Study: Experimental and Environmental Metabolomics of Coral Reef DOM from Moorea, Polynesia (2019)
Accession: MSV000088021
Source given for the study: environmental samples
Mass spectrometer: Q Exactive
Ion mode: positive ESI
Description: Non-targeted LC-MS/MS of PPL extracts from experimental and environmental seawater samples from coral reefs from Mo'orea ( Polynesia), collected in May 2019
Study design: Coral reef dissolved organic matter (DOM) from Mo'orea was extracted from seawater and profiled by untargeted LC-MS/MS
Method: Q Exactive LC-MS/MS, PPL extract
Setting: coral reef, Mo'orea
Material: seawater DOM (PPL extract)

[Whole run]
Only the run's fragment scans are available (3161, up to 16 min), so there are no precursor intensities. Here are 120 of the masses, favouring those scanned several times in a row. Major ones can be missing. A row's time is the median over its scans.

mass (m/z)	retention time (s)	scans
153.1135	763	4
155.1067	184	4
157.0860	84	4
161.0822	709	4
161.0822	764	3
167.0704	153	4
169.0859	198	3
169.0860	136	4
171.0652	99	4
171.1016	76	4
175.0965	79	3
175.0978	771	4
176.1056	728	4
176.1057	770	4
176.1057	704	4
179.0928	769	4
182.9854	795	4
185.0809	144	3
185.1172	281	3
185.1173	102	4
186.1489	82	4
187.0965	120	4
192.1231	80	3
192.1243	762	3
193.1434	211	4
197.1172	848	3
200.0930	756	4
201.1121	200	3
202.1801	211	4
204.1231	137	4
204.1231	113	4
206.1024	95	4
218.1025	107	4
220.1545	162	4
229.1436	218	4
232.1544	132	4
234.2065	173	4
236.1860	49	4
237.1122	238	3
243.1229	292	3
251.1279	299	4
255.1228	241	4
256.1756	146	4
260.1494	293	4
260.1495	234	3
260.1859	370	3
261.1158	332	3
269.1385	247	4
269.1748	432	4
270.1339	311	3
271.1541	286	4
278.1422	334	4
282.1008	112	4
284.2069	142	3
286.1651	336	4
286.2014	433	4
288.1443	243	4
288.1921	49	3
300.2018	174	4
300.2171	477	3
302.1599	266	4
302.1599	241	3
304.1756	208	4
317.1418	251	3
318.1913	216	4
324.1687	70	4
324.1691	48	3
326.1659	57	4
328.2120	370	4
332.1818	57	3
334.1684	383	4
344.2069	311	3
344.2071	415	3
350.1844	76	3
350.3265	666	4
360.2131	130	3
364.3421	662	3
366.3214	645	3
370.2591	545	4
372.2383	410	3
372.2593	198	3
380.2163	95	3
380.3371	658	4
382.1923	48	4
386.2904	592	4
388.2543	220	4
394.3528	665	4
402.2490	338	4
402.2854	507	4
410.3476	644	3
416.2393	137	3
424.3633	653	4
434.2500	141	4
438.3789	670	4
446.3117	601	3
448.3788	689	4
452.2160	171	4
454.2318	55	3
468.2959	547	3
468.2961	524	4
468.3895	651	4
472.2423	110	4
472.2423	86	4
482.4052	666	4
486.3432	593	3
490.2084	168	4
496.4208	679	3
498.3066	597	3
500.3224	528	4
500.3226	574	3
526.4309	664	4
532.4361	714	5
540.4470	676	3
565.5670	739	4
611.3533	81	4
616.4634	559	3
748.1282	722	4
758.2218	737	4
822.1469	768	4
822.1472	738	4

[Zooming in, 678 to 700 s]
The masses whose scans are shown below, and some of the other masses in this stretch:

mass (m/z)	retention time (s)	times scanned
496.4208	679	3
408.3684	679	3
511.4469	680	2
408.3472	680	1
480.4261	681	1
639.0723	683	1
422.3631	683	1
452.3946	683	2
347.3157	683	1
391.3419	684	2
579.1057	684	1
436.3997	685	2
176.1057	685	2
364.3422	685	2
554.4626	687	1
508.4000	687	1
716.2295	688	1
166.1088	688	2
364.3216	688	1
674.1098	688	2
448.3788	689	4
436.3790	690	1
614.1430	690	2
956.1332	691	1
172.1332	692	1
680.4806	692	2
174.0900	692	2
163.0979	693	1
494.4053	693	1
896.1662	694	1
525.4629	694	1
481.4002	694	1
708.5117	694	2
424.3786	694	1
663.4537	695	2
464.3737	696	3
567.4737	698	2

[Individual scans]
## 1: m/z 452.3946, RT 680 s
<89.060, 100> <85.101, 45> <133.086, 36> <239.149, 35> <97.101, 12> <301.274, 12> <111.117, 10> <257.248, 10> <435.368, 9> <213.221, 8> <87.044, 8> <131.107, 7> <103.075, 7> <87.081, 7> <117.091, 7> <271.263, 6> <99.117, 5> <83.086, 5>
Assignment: Tentatively CCCCCCCCCCCCCCOCCOCCOCCOCCOCCO or a related isomer (C24H50O6, [M+NH4]+).
Peak assignments:
- 83.086 C6H11+
- 85.101 C6H13+
- 87.044 C4H7O2+
- 87.081 C5H11O+
- 97.101 C7H13+
- 99.117 C7H15+
- 103.075 C5H11O2+
- 111.117 C8H15+
- 117.091 C6H13O2+
- 131.107 C7H15O2+
- 213.221 C14H29O+
- 239.149 C10H23O6+
- 435.368 C24H51O6+ loss of NH3

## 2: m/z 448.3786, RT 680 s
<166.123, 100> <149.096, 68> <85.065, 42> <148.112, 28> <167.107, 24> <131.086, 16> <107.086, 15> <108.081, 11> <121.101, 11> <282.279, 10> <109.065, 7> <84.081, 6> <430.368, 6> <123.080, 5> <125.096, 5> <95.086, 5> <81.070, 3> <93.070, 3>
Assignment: Composition C28H50NO3+; not identified further.
Peak assignments:
- 84.081 C5H10N+
- 85.065 C5H9O+
- 95.086 C7H11+
- 107.086 C8H11+
- 108.081 C7H10N+
- 109.065 C7H9O+
- 125.096 C8H13O+
- 131.086 C10H11+
- 148.112 C10H14N+
- 166.123 C10H16NO+
- 167.107 C10H15O2+
- 282.279 C18H36NO+
- 430.368 C28H48NO2+ loss of H2O

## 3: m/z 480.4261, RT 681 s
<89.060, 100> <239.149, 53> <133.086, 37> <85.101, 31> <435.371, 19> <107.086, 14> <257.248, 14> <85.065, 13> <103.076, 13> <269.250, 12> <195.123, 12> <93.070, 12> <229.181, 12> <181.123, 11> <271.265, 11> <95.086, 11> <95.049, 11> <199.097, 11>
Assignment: Tentatively 2-[2-[2-[2-(2-hexadecoxyethoxy)ethoxy]ethoxy]ethoxy]ethanol, CCCCCCCCCCCCCCCCOCCOCCOCCOCCOCCO or a related isomer (C26H54O6, [M+NH4]+).
Peak assignments:
- 85.065 C5H9O+
- 85.101 C6H13+
- 93.070 C7H9+
- 95.049 C6H7O+
- 95.086 C7H11+
- 103.076 C5H11O2+
- 107.086 C8H11+
- 181.123 C11H17O2+
- 195.123 C8H19O5+
- 239.149 C10H23O6+
- 257.248 C16H33O2+
Ranked candidates for C26H54O6 [M+NH4]+:
- 2-[2-[2-[2-(2-hexadecoxyethoxy)ethoxy]ethoxy]ethoxy]ethanol, CCCCCCCCCCCCCCCCOCCOCCOCCOCCOCCO, p=0.27
- none of these, p=0.73

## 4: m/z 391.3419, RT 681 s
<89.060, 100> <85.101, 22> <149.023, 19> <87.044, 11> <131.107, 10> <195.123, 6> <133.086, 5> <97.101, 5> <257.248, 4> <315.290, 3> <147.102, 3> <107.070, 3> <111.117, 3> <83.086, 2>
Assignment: Likely formula C22H46O5 ([M+H]+, ion C22H47O5+).
Peak assignments:
- 85.101 C6H13+
- 87.044 C4H7O2+
- 97.101 C7H13+
- 131.107 C7H15O2+
- 195.123 C8H19O5+
Ranked candidates for C22H46O5 [M+H]+:
- CCCCCCCCCCCCOCCOCCOCC(C)OCC(C)O (in silico), p=0.13
- CCCCCCCCCCCCOCC(C)OCC(C)OCCOCCO, p=0.11
- none of these, p=0.76

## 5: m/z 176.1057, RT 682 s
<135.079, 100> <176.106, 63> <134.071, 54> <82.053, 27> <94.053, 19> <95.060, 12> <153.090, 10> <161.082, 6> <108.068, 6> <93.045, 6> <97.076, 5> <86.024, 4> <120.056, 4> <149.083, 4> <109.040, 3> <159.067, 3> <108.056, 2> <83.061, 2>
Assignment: Small ions: 161.082 C8H9N4+, 134.071 C7H8N3+. No formula scored well. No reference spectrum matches.

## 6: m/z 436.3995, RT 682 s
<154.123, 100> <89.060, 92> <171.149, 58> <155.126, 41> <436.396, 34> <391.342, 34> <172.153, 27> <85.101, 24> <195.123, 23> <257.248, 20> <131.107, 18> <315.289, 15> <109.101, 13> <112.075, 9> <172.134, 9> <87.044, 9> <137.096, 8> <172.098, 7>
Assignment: Ion formula probably C24H54NO5+.
Peak assignments:
- 85.101 C6H13+
- 87.044 C4H7O2+
- 109.101 C8H13+
- 131.107 C7H15O2+
- 137.096 C9H13O+
- 154.123 C9H16NO+
- 172.134 C9H18NO2+
- 195.123 C8H19O5+
- 391.342 C22H47O5+ loss of C2H7N
- 436.396 precursor

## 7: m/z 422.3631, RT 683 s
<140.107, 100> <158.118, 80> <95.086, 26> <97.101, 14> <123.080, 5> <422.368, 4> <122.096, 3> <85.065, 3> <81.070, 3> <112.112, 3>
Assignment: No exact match. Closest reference: FA 18:1 amide of gamma-aminobutyric acid ([M+H]+ 368.3159), shifted by +54.0470 (+C4H6). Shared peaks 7, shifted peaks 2. Likely C26H47NO3, observed as [M+H]+. The formula is firmer than the structure.
Peak assignments:
- 81.070 C6H9+
- 95.086 C7H11+
- 97.101 C7H13+
- 140.107 C8H14NO+
- 158.118 C8H16NO2+
- 422.368 precursor

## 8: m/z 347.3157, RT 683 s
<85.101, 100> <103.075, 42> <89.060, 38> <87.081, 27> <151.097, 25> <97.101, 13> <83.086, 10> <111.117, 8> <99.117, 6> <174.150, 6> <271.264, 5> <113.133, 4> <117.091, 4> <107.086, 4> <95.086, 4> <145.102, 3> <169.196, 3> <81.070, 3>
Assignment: Likely formula C20H42O4 ([M+H]+, ion C20H43O4+). Class: Organooxygen compounds.
Peak assignments:
- 83.086 C6H11+
- 85.101 C6H13+
- 87.081 C5H11O+
- 97.101 C7H13+
- 99.117 C7H15+
- 103.075 C5H11O2+
- 111.117 C8H15+
- 113.133 C8H17+
- 151.097 C6H15O4+
- 271.264 C17H35O2+ loss of C3H8O2
Ranked candidates for C20H42O4 [M+H]+:
- 2-[2-(2-tetradecoxyethoxy)ethoxy]ethanol, CCCCCCCCCCCCCCOCCOCCOCCO, p=0.16
- CCCCCCCCCCCCOCCOCC(C)OCC(C)O (in silico), p=0.05
- none of these, p=0.79

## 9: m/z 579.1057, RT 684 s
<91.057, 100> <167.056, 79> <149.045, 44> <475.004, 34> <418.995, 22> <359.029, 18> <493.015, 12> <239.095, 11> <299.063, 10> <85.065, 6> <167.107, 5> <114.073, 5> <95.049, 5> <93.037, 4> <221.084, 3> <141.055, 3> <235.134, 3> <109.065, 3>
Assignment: Likely siloxane background ion.

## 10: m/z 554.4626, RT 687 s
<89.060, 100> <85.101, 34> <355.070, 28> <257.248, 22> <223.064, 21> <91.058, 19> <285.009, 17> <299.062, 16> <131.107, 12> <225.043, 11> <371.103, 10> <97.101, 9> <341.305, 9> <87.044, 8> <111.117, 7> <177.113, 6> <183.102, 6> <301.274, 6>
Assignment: Tentatively CCCCCCCCCCCCOCCOCCOCCOCCOCCOCCOCCOC(C)C or a related isomer (C29H60O8, [M+NH4]+). Class: Organooxygen compounds.
Peak assignments:
- 85.101 C6H13+
- 87.044 C4H7O2+
- 97.101 C7H13+
- 111.117 C8H15+
- 131.107 C7H15O2+
- 183.102 C10H15O3+
- 257.248 C16H33O2+
- 301.274 C18H37O3+
Ranked candidates for C29H60O8 [M+NH4]+:
- CCCCCCCCCCCCOCCOCCOCCOCCOCCOCCOCCOC(C)C, p=0.18
- CCCCCCCCCCCCOCC(C)OCC(C)OCC(C)OCCOCCOCCOCCO, p=0.04
- CCCCCCCCCCCCOCCOCCOCCOCCOCCCCCOCCOCCO, p=0.04
- none of these, p=0.74

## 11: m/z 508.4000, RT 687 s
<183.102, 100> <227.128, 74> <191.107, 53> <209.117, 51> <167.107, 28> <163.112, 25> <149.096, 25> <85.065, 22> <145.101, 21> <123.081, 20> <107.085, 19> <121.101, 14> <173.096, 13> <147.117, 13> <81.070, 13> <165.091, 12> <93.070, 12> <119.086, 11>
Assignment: Composition C30H54NO5+; not identified further.
Peak assignments:
- 81.070 C6H9+
- 85.065 C5H9O+
- 93.070 C7H9+
- 107.085 C8H11+
- 119.086 C9H11+
- 147.117 C11H15+
- 163.112 C11H15O+
- 165.091 C10H13O2+
- 167.107 C10H15O2+
- 173.096 C12H13O+
- 183.102 C10H15O3+
- 191.107 C12H15O2+
- 209.117 C12H17O3+
- 227.128 C12H19O4+

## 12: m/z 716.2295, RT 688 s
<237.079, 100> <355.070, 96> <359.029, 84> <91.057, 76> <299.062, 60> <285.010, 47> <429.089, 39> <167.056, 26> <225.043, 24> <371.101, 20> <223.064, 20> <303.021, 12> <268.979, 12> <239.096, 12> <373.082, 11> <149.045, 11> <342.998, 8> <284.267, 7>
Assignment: Likely siloxane background ion.

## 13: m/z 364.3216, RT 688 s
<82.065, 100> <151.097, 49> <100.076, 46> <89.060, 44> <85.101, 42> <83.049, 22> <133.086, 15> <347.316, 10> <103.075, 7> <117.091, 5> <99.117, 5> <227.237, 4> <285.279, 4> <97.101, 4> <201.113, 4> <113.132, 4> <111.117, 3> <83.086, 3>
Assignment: Composition C23H42NO2+; not identified further. This scan alone may not settle the call.
Peak assignments:
- 82.065 C5H8N+
- 83.049 C5H7O+
- 85.101 C6H13+
- 99.117 C7H15+
- 100.076 C5H10NO+
- 103.075 C5H11O2+
- 117.091 C6H13O2+
- 227.237 C15H31O+

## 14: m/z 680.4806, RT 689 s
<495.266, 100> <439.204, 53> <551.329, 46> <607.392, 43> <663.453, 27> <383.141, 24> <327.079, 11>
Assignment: [M+NH4]+ of C42H63O4P, probably Tris(2,4-di-tert-butylphenyl)phosphate, CC(C)(C)c1ccc(OP(=O)(Oc2ccc(C(C)(C)C)cc2C(C)(C)C)Oc2ccc(C(C)(C)C)cc2C(C)(C)C)c(C(C)(C)C)c1.
Peak assignments:
- 327.079 C18H16O4P+
- 383.141 C22H24O4P+
- 439.204 C26H32O4P+
- 495.266 C30H40O4P+
- 551.329 C34H48O4P+
- 607.392 C38H56O4P+ loss of C4H11N
- 663.453 C42H64O4P+ loss of NH3
Ranked candidates for C42H63O4P [M+NH4]+:
- Tris(2,4-di-tert-butylphenyl)phosphate, CC(C)(C)c1ccc(OP(=O)(Oc2ccc(C(C)(C)C)cc2C(C)(C)C)Oc2ccc(C(C)(C)C)cc2C(C)(C)C)c(C(C)(C)C)c1, p=0.84
- none of these, p=0.16

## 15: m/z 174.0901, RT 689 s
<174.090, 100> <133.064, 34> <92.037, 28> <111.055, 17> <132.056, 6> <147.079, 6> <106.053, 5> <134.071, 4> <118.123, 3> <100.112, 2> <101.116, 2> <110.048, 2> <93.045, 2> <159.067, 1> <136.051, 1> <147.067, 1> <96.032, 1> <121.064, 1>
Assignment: Losses from the precursor: HCN to 147.079. Small ions: 134.071 C7H8N3+, 132.056 C7H6N3+, 100.112 C6H14N+. No formula scored well. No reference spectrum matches.

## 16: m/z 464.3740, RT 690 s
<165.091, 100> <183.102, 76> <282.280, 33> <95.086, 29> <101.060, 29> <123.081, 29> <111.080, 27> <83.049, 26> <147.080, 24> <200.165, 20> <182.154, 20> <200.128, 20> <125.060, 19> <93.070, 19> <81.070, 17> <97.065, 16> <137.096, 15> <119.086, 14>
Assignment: Composition C28H50NO4+; not identified further.
Peak assignments:
- 81.070 C6H9+
- 83.049 C5H7O+
- 93.070 C7H9+
- 95.086 C7H11+
- 97.065 C6H9O+
- 101.060 C5H9O2+
- 111.080 C7H11O+
- 119.086 C9H11+
- 125.060 C7H9O2+
- 137.096 C9H13O+
- 147.080 C10H11O+
- 165.091 C10H13O2+
- 182.154 C11H20NO+
- 183.102 C10H15O3+
- 200.128 C10H18NO3+
- 200.165 C11H22NO2+
- 282.280 C18H36NO+

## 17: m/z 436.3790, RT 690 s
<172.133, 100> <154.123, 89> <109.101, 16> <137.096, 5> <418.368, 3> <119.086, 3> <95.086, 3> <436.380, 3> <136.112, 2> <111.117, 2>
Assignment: Likely formula C27H49NO3 ([M+H]+, ion C27H50NO3+).
Peak assignments:
- 109.101 C8H13+
- 137.096 C9H13O+
- 154.123 C9H16NO+
- 172.133 C9H18NO2+
- 436.380 precursor

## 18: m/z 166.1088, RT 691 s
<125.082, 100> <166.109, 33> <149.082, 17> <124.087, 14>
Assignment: Composition C7H12N5+; not identified further.
Peak assignments:
- 124.087 C6H10N3+ loss of CH2N2
- 125.082 C5H9N4+ loss of C2H3N
- 149.082 C7H9N4+ loss of NH3
- 166.109 precursor

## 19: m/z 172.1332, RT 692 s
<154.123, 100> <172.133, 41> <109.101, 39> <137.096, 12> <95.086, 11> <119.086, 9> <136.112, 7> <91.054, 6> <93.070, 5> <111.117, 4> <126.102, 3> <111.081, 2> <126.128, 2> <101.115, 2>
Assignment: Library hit: gabapentin; C9H17NO2; [M+H]+; NCC1(CC(=O)O)CCCCC1.
Peak assignments:
- 91.054 C7H7+
- 93.070 C7H9+
- 95.086 C7H11+ loss of C2H7NO2
- 109.101 C8H13+ loss of CH5NO2
- 119.086 C9H11+ loss of 2 H2O + NH3
- 126.128 C8H16N+ loss of CH2O2
- 136.112 C9H14N+ loss of 2 H2O
- 137.096 C9H13O+ loss of H2O + NH3
- 154.123 C9H16NO+ loss of H2O
- 172.133 precursor

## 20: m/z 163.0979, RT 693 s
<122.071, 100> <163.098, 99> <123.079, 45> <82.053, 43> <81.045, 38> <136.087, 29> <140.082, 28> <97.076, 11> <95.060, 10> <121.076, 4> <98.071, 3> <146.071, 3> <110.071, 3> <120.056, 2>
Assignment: Composition C8H11N4+; not identified further.
Peak assignments:
- 81.045 C4H5N2+ loss of C4H6N2
- 95.060 C5H7N2+ loss of C3H4N2
- 97.076 C5H9N2+ loss of C3H2N2
- 122.071 C6H8N3+ loss of C2H3N
- 136.087 C7H10N3+ loss of HCN
- 163.098 precursor

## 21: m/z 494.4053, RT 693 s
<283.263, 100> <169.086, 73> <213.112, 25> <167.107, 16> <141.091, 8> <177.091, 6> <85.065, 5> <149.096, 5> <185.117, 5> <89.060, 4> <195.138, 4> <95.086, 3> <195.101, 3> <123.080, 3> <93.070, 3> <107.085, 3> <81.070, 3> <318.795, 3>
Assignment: Composition C26H56NO7+; not identified further. This scan alone may not settle the call.
Peak assignments:
- 85.065 C5H9O+
- 141.091 C8H13O2+
- 167.107 C10H15O2+
- 169.086 C9H13O3+
- 177.091 C11H13O2+
- 185.117 C10H17O3+
- 213.112 C11H17O4+

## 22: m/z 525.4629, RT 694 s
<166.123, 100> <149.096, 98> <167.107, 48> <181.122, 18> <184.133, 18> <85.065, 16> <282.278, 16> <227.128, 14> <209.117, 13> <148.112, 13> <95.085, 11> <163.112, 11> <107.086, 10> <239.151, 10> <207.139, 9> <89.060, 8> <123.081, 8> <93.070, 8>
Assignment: Composition C31H61N2O4+; not identified further.
Peak assignments:
- 85.065 C5H9O+
- 93.070 C7H9+
- 95.085 C7H11+
- 107.086 C8H11+
- 148.112 C10H14N+
- 163.112 C11H15O+
- 166.123 C10H16NO+
- 167.107 C10H15O2+
- 181.122 C11H17O2+
- 184.133 C10H18NO2+
- 207.139 C13H19O2+
- 209.117 C12H17O3+
- 227.128 C12H19O4+
- 239.151 C13H21NO3+•

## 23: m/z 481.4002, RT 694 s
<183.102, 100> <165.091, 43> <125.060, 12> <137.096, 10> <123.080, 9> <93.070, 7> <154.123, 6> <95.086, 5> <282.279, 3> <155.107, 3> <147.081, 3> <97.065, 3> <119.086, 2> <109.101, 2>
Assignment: Ion formula probably C28H53N2O4+. Another ion of the same compound would help confirm this.
Peak assignments:
- 93.070 C7H9+
- 95.086 C7H11+
- 125.060 C7H9O2+
- 137.096 C9H13O+
- 154.123 C9H16NO+
- 165.091 C10H13O2+
- 183.102 C10H15O3+

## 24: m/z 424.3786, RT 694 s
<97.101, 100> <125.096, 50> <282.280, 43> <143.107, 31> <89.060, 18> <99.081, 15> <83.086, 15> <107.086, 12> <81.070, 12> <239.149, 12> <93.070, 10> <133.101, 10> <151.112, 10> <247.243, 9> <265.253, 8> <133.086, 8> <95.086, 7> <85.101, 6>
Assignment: Likely formula C26H49NO3 ([M+H]+, ion C26H50NO3+).
Peak assignments:
- 81.070 C6H9+
- 83.086 C6H11+
- 85.101 C6H13+
- 93.070 C7H9+
- 95.086 C7H11+
- 97.101 C7H13+
- 99.081 C6H11O+
- 107.086 C8H11+
- 125.096 C8H13O+
- 143.107 C8H15O2+
- 151.112 C10H15O+
- 247.243 C18H31+
- 265.253 C18H33O+
- 282.280 C18H36NO+

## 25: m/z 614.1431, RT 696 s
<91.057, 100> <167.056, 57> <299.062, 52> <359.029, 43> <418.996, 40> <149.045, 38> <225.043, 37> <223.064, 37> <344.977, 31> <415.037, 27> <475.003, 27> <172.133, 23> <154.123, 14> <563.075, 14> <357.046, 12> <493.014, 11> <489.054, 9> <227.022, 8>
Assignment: Likely siloxane background ion.

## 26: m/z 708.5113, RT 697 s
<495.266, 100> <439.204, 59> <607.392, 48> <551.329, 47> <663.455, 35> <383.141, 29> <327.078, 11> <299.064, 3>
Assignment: Likely siloxane background ion. This scan alone may not settle the call.

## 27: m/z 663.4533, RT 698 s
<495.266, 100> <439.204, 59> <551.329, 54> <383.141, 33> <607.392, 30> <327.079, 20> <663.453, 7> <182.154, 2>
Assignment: Comes out with scan 14, and the two masses fit one molecule, C42H63O4P, as [M+NH4]+ there and [M+H]+ here. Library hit: Tris(2,4-di-tert-butylphenyl)phosphate; C42H63O4P; [M+H]+; c1(C(C)(C)C)ccc(OP(=O)(Oc2ccc(C(C)(C)C)cc2C(C)(C)C)Oc2ccc(C(C)(C)C)cc2C(C)(C)C)c(C(C)(C)C)c1.
Peak assignments:
- 383.141 C22H24O4P+
- 439.204 C26H32O4P+
- 495.266 C30H40O4P+
- 551.329 C34H48O4P+
- 607.392 C38H56O4P+ loss of C4H8
- 663.453 precursor

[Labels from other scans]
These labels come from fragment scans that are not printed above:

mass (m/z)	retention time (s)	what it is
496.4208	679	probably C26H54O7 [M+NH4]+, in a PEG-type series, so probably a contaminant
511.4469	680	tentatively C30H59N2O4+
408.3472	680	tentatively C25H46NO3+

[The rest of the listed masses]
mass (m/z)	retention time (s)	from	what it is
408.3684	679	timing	probably [M+NH4]+ of the molecule that gives 391.3419 (C22H46O5)
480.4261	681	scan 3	tentatively 2-[2-[2-[2-(2-hexadecoxyethoxy)ethoxy]ethoxy]ethoxy]ethanol or an isomer, C26H54O6 [M+NH4]+, usually a lab contaminant
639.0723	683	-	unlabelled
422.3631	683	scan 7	probably C26H47NO3 [M+H]+
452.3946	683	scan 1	tentatively CCCCCCCCCCCCCCOCCOCCOCCOCCOCCO or an isomer, C24H50O6 [M+NH4]+, usually a lab contaminant
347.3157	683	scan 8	probably C20H42O4 [M+H]+
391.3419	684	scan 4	probably C22H46O5 [M+H]+
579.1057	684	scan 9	probably a siloxane background ion
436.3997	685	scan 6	tentatively C24H54NO5+
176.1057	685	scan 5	unlabelled
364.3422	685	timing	probably [M+NH4]+ of the molecule that gives 347.3157 (C20H42O4)
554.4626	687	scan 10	tentatively CCCCCCCCCCCCOCCOCCOCCOCCOCCOCCOCCOC(C)C or an isomer, C29H60O8 [M+NH4]+, usually a lab contaminant
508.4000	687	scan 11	C30H54NO5+
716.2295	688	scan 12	probably a siloxane background ion
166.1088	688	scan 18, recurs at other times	C7H12N5+ (perhaps background, or a peak's tail)
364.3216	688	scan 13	probably C23H42NO2+
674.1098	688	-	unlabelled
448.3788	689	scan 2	C28H50NO3+
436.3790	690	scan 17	probably C27H49NO3 [M+H]+
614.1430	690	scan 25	probably a siloxane background ion
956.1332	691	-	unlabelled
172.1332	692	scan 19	putatively gabapentin, C9H17NO2 [M+H]+
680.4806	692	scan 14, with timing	probably [M+NH4]+ of the molecule that gives 663.4537 (putatively Tris(2,4-di-tert-butylphenyl)phosphate), usually a lab contaminant
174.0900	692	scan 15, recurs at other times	unlabelled (perhaps background, or a peak's tail)
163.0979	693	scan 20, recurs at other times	C8H11N4+ (perhaps background, or a peak's tail)
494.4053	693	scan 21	probably C26H56NO7+
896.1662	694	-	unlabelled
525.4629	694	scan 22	C31H61N2O4+
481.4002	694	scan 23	tentatively C28H53N2O4+
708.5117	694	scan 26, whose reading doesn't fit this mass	unlabelled
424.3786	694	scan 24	probably C26H49NO3 [M+H]+
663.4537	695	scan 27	putatively Tris(2,4-di-tert-butylphenyl)phosphate, C42H63O4P [M+H]+, usually a lab contaminant
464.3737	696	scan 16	C28H50NO4+
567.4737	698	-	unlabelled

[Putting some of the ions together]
- At 683 s, 2 masses probably come from one molecule, C20H42O4: 347.3157 [M+H]+ and 364.3422 [M+NH4]+.
- At 684 s, 2 masses probably come from one molecule, C22H46O5: 391.3419 [M+H]+ and 408.3684 [M+NH4]+.
- At 695 s, 2 masses probably come from one molecule, putatively Tris(2,4-di-tert-butylphenyl)phosphate (C42H63O4P), usually a lab contaminant: 663.4537 [M+H]+ and 680.4806 [M+NH4]+.